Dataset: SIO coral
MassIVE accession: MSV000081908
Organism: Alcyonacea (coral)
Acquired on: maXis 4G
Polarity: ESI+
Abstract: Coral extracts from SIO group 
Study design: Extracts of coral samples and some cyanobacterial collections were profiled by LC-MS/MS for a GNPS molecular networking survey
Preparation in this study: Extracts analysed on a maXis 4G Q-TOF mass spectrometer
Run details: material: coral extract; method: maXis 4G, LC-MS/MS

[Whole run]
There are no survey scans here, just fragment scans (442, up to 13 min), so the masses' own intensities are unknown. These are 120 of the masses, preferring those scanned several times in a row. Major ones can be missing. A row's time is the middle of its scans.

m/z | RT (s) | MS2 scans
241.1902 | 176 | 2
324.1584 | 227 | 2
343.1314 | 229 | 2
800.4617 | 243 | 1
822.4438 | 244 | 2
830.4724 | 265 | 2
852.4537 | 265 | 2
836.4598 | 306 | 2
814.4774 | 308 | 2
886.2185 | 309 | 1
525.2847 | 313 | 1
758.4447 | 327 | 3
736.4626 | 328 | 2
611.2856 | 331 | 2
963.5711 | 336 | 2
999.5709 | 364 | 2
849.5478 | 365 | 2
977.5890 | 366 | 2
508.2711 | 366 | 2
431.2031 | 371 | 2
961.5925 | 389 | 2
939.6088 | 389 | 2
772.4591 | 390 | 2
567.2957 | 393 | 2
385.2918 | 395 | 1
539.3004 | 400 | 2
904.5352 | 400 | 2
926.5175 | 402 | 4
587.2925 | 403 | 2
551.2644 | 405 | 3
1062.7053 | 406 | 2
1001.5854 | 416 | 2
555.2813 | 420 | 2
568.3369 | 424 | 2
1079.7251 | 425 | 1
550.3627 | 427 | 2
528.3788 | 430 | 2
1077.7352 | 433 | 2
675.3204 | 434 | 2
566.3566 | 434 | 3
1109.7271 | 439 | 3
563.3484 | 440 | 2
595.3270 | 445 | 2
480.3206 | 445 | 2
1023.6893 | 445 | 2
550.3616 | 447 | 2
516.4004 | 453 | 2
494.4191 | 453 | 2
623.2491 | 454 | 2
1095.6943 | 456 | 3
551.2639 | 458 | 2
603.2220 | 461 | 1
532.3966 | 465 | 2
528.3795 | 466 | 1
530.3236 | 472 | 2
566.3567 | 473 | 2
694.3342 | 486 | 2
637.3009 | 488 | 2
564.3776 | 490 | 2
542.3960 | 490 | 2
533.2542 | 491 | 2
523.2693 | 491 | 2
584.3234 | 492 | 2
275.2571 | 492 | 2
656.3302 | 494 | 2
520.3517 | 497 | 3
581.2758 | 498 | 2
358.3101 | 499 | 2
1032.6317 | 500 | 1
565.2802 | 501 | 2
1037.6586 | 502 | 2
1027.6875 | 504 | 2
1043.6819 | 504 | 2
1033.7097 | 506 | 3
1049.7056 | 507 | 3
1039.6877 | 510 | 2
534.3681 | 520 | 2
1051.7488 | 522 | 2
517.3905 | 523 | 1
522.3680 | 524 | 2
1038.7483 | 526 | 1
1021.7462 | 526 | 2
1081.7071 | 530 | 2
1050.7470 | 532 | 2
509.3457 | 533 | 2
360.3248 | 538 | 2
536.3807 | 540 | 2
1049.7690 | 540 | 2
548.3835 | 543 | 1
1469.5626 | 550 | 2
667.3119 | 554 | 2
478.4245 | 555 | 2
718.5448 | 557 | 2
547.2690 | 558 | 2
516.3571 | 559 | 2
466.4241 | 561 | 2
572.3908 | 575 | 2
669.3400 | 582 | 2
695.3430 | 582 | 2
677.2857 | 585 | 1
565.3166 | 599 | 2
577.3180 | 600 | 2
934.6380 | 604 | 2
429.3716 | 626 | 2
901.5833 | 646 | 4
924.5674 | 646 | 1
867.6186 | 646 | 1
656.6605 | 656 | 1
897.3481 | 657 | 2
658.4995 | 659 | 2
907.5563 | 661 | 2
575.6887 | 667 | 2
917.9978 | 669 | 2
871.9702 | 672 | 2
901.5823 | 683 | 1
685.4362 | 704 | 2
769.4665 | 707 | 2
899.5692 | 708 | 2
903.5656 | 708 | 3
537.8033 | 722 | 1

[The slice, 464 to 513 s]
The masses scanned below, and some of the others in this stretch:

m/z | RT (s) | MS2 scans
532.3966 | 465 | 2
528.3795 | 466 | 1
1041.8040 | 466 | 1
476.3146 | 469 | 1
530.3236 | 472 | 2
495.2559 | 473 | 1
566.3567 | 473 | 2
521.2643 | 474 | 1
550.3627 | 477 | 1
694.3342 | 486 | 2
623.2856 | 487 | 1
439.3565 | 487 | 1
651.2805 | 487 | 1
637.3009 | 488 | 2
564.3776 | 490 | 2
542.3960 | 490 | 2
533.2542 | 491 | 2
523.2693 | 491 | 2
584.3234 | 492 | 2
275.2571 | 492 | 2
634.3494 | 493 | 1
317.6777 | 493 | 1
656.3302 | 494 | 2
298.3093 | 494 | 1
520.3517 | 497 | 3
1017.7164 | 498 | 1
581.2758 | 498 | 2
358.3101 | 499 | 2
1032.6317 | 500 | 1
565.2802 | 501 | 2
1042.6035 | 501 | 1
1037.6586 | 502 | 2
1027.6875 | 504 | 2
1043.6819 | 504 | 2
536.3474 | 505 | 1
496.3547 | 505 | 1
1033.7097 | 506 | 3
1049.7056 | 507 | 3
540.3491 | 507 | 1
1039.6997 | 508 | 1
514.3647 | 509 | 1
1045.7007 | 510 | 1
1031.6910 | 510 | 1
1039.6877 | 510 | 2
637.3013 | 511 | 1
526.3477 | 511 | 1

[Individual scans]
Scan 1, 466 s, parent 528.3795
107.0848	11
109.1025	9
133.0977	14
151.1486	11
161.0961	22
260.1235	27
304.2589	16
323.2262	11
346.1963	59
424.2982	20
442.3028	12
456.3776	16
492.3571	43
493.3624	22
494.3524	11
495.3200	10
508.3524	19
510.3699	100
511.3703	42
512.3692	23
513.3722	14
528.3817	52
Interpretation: Precursor loses H2O to 510.3699, 2 H2O to 492.3571. By mass alone: 107.0848 C8H11+.

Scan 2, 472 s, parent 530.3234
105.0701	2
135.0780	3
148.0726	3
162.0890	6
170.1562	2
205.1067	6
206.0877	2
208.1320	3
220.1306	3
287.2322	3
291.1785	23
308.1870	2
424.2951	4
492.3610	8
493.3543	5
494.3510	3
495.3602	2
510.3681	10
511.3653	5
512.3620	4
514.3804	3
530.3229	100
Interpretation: By mass alone: 105.0701 C8H9+.

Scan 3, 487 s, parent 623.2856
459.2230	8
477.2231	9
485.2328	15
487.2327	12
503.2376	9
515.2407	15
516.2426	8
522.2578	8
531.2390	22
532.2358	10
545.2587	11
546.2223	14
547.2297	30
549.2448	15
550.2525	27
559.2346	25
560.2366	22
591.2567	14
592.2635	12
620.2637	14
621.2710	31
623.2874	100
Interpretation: Best ion formula, uncertain: C36H39N4O6+. (p = 0.58). Class: Tetrapyrroles and derivatives.
Fragment ions:
459.2230 C23H31N4O6+ (loss of C13H8)
487.2327 C28H31N4O4+ (loss of C8H8O2)
503.2376 C29H33N3O5+•
531.2390 C33H31N4O3+ (loss of C3H8O3)
532.2358 C34H32N2O4+•
546.2223 C33H30N4O4+•
547.2297 C33H31N4O4+ (loss of C3H8O2)
559.2346 C34H31N4O4+
591.2567 C35H35N4O5+ (loss of CH4O)
592.2635 C35H36N4O5+•
623.2874 C36H39N4O6+ (precursor)
Chance of each structure for C36H38N4O6 [M+H]+:
C=Cc1c2[nH]c(c1C)C=C1NC(=C3c4[nH]c(c(C)c4C(=O)C3C(=O)OC)C=c3[nH]c(c(C=O)c3CC)=C2)C(CCC(=O)OC)C1C: 0.20
something else: 0.80

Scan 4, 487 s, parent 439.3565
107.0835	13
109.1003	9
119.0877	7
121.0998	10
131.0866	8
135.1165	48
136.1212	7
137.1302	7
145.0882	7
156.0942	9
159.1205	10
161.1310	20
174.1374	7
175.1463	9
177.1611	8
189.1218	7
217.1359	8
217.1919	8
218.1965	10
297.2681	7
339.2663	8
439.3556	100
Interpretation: The ion is C30H47O2+.

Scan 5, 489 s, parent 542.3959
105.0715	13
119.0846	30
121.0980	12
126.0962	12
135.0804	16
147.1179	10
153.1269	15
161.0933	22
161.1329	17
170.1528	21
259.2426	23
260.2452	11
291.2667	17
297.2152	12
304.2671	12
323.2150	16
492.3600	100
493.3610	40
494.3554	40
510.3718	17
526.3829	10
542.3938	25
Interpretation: By mass alone: 153.1269 C10H17O+, 135.0804 C9H11O+, 119.0846 C9H11+.

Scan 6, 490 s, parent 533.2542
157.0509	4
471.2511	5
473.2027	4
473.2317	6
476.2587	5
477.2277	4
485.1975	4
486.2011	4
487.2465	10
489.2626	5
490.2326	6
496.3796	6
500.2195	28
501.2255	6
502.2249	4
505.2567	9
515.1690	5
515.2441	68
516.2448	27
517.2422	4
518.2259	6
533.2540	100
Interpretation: Best ion formula, uncertain: C33H33N4O3+. (p = 0.60).
Fragment ions:
157.0509 C8H5N4+
471.2511 C32H31N4+ (loss of CH2O3)
473.2317 C31H29N4O+ (loss of C2H4O2)
477.2277 C30H29N4O2+ (loss of C3H4O)
487.2465 C32H31N4O+ (loss of CH2O2)
489.2626 C32H33N4O+ (loss of CO2)
500.2195 C32H28N4O2+•
505.2567 C32H33N4O2+ (loss of CO)
515.2441 C33H31N4O2+ (loss of H2O)
533.2540 C33H33N4O3+ (precursor)

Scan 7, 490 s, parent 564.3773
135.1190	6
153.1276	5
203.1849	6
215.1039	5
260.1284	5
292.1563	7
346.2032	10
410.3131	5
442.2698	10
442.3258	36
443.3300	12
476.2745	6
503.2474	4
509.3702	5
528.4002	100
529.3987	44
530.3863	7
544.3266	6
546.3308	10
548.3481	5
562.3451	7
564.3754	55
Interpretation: Precursor loses HCl to 528.4002. By mass alone: 153.1276 C10H17O+.

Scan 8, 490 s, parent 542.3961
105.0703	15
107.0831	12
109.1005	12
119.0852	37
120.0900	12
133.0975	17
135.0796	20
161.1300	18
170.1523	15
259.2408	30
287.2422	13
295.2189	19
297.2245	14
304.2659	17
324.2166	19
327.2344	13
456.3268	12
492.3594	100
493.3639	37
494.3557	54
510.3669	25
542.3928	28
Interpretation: By mass alone: 119.0852 C9H11+, 109.1005 C8H13+, 105.0703 C8H9+.

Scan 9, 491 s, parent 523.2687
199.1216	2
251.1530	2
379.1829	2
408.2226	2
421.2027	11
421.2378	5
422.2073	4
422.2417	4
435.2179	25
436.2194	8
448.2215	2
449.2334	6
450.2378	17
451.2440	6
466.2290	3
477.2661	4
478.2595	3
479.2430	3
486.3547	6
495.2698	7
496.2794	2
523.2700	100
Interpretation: C32H35N4O3+; most likely C32H34N4O3 as [M+H]+. No structure assigned. (p = 0.85). Class: Tetrapyrroles and derivatives.
Fragment ions:
199.1216 C13H15N2+
251.1530 C17H19N2+
421.2378 C28H29N4+ (loss of C4H6O3)
450.2378 C29H30N4O+•
479.2430 C30H31N4O2+ (loss of C2H4O)
523.2700 C32H35N4O3+ (precursor)

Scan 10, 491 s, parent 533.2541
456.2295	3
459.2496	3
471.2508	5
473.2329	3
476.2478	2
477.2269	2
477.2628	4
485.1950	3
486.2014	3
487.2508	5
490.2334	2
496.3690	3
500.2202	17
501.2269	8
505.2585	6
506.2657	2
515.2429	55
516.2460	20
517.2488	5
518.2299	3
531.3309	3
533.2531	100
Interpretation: C33H33N4O3+; most likely C33H32N4O3 as [M+H]+. No structure assigned. (p = 0.75). Class: Tetrapyrroles and derivatives.
Fragment ions:
471.2508 C32H31N4+ (loss of CH2O3)
473.2329 C31H29N4O+ (loss of C2H4O2)
477.2269 C30H29N4O2+ (loss of C3H4O)
477.2628 C31H33N4O+ (loss of C2O2)
485.1950 C31H25N4O2+
500.2202 C32H28N4O2+•
501.2269 C32H29N4O2+ (loss of CH4O)
505.2585 C32H33N4O2+ (loss of CO)
515.2429 C33H31N4O2+ (loss of H2O)
533.2531 C33H33N4O3+ (precursor)

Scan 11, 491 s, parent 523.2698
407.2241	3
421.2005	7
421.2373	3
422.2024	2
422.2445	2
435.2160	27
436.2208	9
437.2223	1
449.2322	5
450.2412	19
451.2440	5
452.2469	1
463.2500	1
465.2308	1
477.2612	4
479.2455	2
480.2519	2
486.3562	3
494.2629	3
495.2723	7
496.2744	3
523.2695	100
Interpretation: C32H35N4O3+; most likely C32H34N4O3 as [M+H]+. No structure assigned. (p = 0.87). Class: Tetrapyrroles and derivatives.
Fragment ions:
407.2241 C29H29NO+•
421.2005 C27H25N4O+ (loss of C5H10O2)
421.2373 C28H29N4+ (loss of C4H6O3)
435.2160 C28H27N4O+ (loss of C4H8O2)
449.2322 C29H29N4O+ (loss of C3H6O2)
450.2412 C31H32NO2+ (loss of CH3N3O)
477.2612 C31H33N4O+ (loss of CH2O2)
495.2723 C31H35N4O2+ (loss of CO)
523.2695 C32H35N4O3+ (precursor)

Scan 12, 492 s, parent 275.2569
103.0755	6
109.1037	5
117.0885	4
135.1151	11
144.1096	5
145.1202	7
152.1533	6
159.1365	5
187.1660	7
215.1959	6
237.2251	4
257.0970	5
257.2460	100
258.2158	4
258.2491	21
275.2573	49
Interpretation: Best ion formula, uncertain: C16H35O3+. Another ion of the same compound would help confirm this. (p = 0.87).
Fragment ions:
103.0755 C5H11O2+ (loss of C11H24O)
159.1365 C9H19O2+ (loss of C7H16O)
257.2460 C16H33O2+ (loss of H2O)
275.2573 C16H35O3+ (precursor)

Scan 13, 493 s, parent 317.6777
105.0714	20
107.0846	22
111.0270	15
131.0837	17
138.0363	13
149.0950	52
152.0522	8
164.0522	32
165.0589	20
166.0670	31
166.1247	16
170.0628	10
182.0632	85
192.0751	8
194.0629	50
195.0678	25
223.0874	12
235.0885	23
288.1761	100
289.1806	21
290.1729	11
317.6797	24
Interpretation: By mass alone: 107.0846 C8H11+.

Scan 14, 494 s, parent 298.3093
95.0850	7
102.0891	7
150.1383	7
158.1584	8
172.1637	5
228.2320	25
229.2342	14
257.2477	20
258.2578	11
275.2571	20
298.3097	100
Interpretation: The ion is C19H40NO+. This scan alone may not settle the call.

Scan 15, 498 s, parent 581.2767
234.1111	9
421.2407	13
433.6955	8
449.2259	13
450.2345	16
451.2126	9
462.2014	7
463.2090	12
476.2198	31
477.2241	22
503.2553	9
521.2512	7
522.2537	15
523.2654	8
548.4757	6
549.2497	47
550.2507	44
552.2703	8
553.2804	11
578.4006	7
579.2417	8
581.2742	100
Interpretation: Precursor loses CO to 553.2804, CH4O to 549.2497.

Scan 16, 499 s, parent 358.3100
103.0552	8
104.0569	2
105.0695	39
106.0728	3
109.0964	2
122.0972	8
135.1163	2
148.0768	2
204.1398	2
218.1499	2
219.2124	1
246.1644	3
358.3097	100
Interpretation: The ion is C24H40NO+. This scan alone may not settle the call. (p = 0.92).
Fragment ions:
105.0695 C8H9+
135.1163 C10H15+
358.3097 C24H40NO+ (precursor)

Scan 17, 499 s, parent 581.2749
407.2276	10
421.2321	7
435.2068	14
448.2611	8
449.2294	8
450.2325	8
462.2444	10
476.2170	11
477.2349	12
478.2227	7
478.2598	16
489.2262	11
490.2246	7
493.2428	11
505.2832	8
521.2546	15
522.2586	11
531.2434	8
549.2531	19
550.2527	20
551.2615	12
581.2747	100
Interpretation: Precursor loses CH2O to 551.2615, C2H4O2 to 521.2546.

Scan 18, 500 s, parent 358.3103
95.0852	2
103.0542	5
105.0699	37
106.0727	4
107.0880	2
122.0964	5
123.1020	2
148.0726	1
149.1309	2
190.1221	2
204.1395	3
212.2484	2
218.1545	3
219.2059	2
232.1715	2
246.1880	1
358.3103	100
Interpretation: C24H40NO+; most likely C24H39NO as [M+H]+. No structure assigned. (p = 0.90).
Fragment ions:
95.0852 C7H11+
103.0542 C8H7+
105.0699 C8H9+
122.0964 C8H12N+
190.1221 C12H16NO+ (loss of C12H24)
358.3103 C24H40NO+ (precursor)

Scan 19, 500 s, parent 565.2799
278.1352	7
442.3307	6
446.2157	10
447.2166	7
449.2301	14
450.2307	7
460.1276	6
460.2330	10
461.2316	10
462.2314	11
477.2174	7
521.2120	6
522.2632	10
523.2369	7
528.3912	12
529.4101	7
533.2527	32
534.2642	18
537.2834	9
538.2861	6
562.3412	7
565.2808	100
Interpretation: Precursor loses CO to 537.2834, CH4O to 533.2527.

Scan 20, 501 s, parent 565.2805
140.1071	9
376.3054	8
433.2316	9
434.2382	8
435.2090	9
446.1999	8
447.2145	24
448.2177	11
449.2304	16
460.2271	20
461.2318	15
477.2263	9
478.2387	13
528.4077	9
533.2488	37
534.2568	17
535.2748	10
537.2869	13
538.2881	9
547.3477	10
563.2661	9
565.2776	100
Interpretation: Precursor loses CO to 537.2869. By mass alone: 140.1071 C8H14NO+.

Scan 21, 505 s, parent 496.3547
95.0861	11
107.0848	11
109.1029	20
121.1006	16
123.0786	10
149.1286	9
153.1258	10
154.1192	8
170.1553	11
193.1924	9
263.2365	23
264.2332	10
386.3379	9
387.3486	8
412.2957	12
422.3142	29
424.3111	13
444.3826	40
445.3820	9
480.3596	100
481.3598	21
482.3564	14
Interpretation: By mass alone: 121.1006 C9H13+, 107.0848 C8H11+, 95.0861 C7H11+.

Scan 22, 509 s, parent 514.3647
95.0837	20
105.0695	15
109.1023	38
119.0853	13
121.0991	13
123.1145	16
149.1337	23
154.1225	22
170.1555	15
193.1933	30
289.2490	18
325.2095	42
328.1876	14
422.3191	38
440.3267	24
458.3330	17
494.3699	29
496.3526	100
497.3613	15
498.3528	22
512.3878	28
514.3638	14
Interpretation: Precursor loses H2O to 496.3526. By mass alone: 154.1225 C9H16NO+, 119.0853 C9H11+, 105.0695 C8H9+.

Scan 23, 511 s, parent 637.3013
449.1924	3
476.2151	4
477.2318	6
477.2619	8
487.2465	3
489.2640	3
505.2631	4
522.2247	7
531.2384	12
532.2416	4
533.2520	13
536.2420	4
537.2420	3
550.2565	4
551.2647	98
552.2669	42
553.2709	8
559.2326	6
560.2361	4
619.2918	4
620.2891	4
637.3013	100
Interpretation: Best ion formula, uncertain: C37H41N4O6+. This scan alone may not settle the call. (p = 0.70).
Fragment ions:
477.2318 C35H29N2+
522.2247 C33H32NO5+ (loss of C4H9N3O)
531.2384 C33H31N4O3+ (loss of C4H10O3)
533.2520 C33H33N4O3+ (loss of C4H8O3)
550.2565 C35H36NO5+ (loss of C2H5N3O)
551.2647 C33H35N4O4+ (loss of C4H6O2)
559.2326 C34H31N4O4+
619.2918 C37H39N4O5+ (loss of H2O)
637.3013 C37H41N4O6+ (precursor)
Chance of each structure for C37H40N4O6 [M+H]+:
C=Cc1c2[nH]c(c1C)C=C1NC(=C3c4[nH]c(c(C)c4C(=O)C3C(=O)OC)C=c3[nH]c(c(C=O)c3CC)=C2)C(CCC(=O)OCC)C1C: 0.24
C=Cc1c2[nH]c(c1C)C=C1NC(C3=C(C(=O)OC)C(=O)c4c3[nH]c(c4C)C=c3[nH]c(c(C=O)c3CC)=C2)C(CCC(=O)OCC)C1C: 0.05
C=Cc1c2[nH]c(c1C)C=C1NC(=C3C(C(=O)OC)=C(O)c4c3[nH]c(c4C)C=c3[nH]c(c(C=O)c3CC)=C2)C(CCC(=O)OCC)C1C: 0.03
something else: 0.68

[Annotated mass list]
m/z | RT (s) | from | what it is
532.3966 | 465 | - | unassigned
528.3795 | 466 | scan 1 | unassigned
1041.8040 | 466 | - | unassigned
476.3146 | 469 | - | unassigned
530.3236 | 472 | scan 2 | unassigned
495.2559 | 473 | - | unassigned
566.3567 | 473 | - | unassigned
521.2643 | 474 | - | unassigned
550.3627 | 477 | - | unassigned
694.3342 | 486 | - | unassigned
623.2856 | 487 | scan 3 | tentatively C36H39N4O6+
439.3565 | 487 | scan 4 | probably C30H47O2+
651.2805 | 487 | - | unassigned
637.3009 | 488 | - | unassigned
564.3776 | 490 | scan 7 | unassigned
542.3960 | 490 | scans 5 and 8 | unassigned
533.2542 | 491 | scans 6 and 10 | probably C33H32N4O3 [M+H]+
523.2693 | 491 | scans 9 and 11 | probably C32H34N4O3 [M+H]+
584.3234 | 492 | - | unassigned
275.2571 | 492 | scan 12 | tentatively C16H35O3+
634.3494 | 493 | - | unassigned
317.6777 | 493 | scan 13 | unassigned
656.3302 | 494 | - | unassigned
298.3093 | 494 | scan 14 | probably C19H40NO+
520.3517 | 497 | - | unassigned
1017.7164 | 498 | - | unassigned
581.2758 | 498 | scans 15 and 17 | unassigned
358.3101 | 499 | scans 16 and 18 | probably C24H39NO [M+H]+
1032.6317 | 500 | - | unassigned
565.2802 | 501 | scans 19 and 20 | unassigned
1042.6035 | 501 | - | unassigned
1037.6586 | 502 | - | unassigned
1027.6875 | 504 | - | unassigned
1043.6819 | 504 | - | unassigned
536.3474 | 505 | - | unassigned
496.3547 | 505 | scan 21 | unassigned
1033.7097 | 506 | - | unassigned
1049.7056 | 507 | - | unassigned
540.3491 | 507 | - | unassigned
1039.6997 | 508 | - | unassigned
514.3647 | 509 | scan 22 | unassigned
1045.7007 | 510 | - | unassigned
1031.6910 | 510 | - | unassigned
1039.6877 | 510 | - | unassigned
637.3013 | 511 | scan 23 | tentatively C37H41N4O6+
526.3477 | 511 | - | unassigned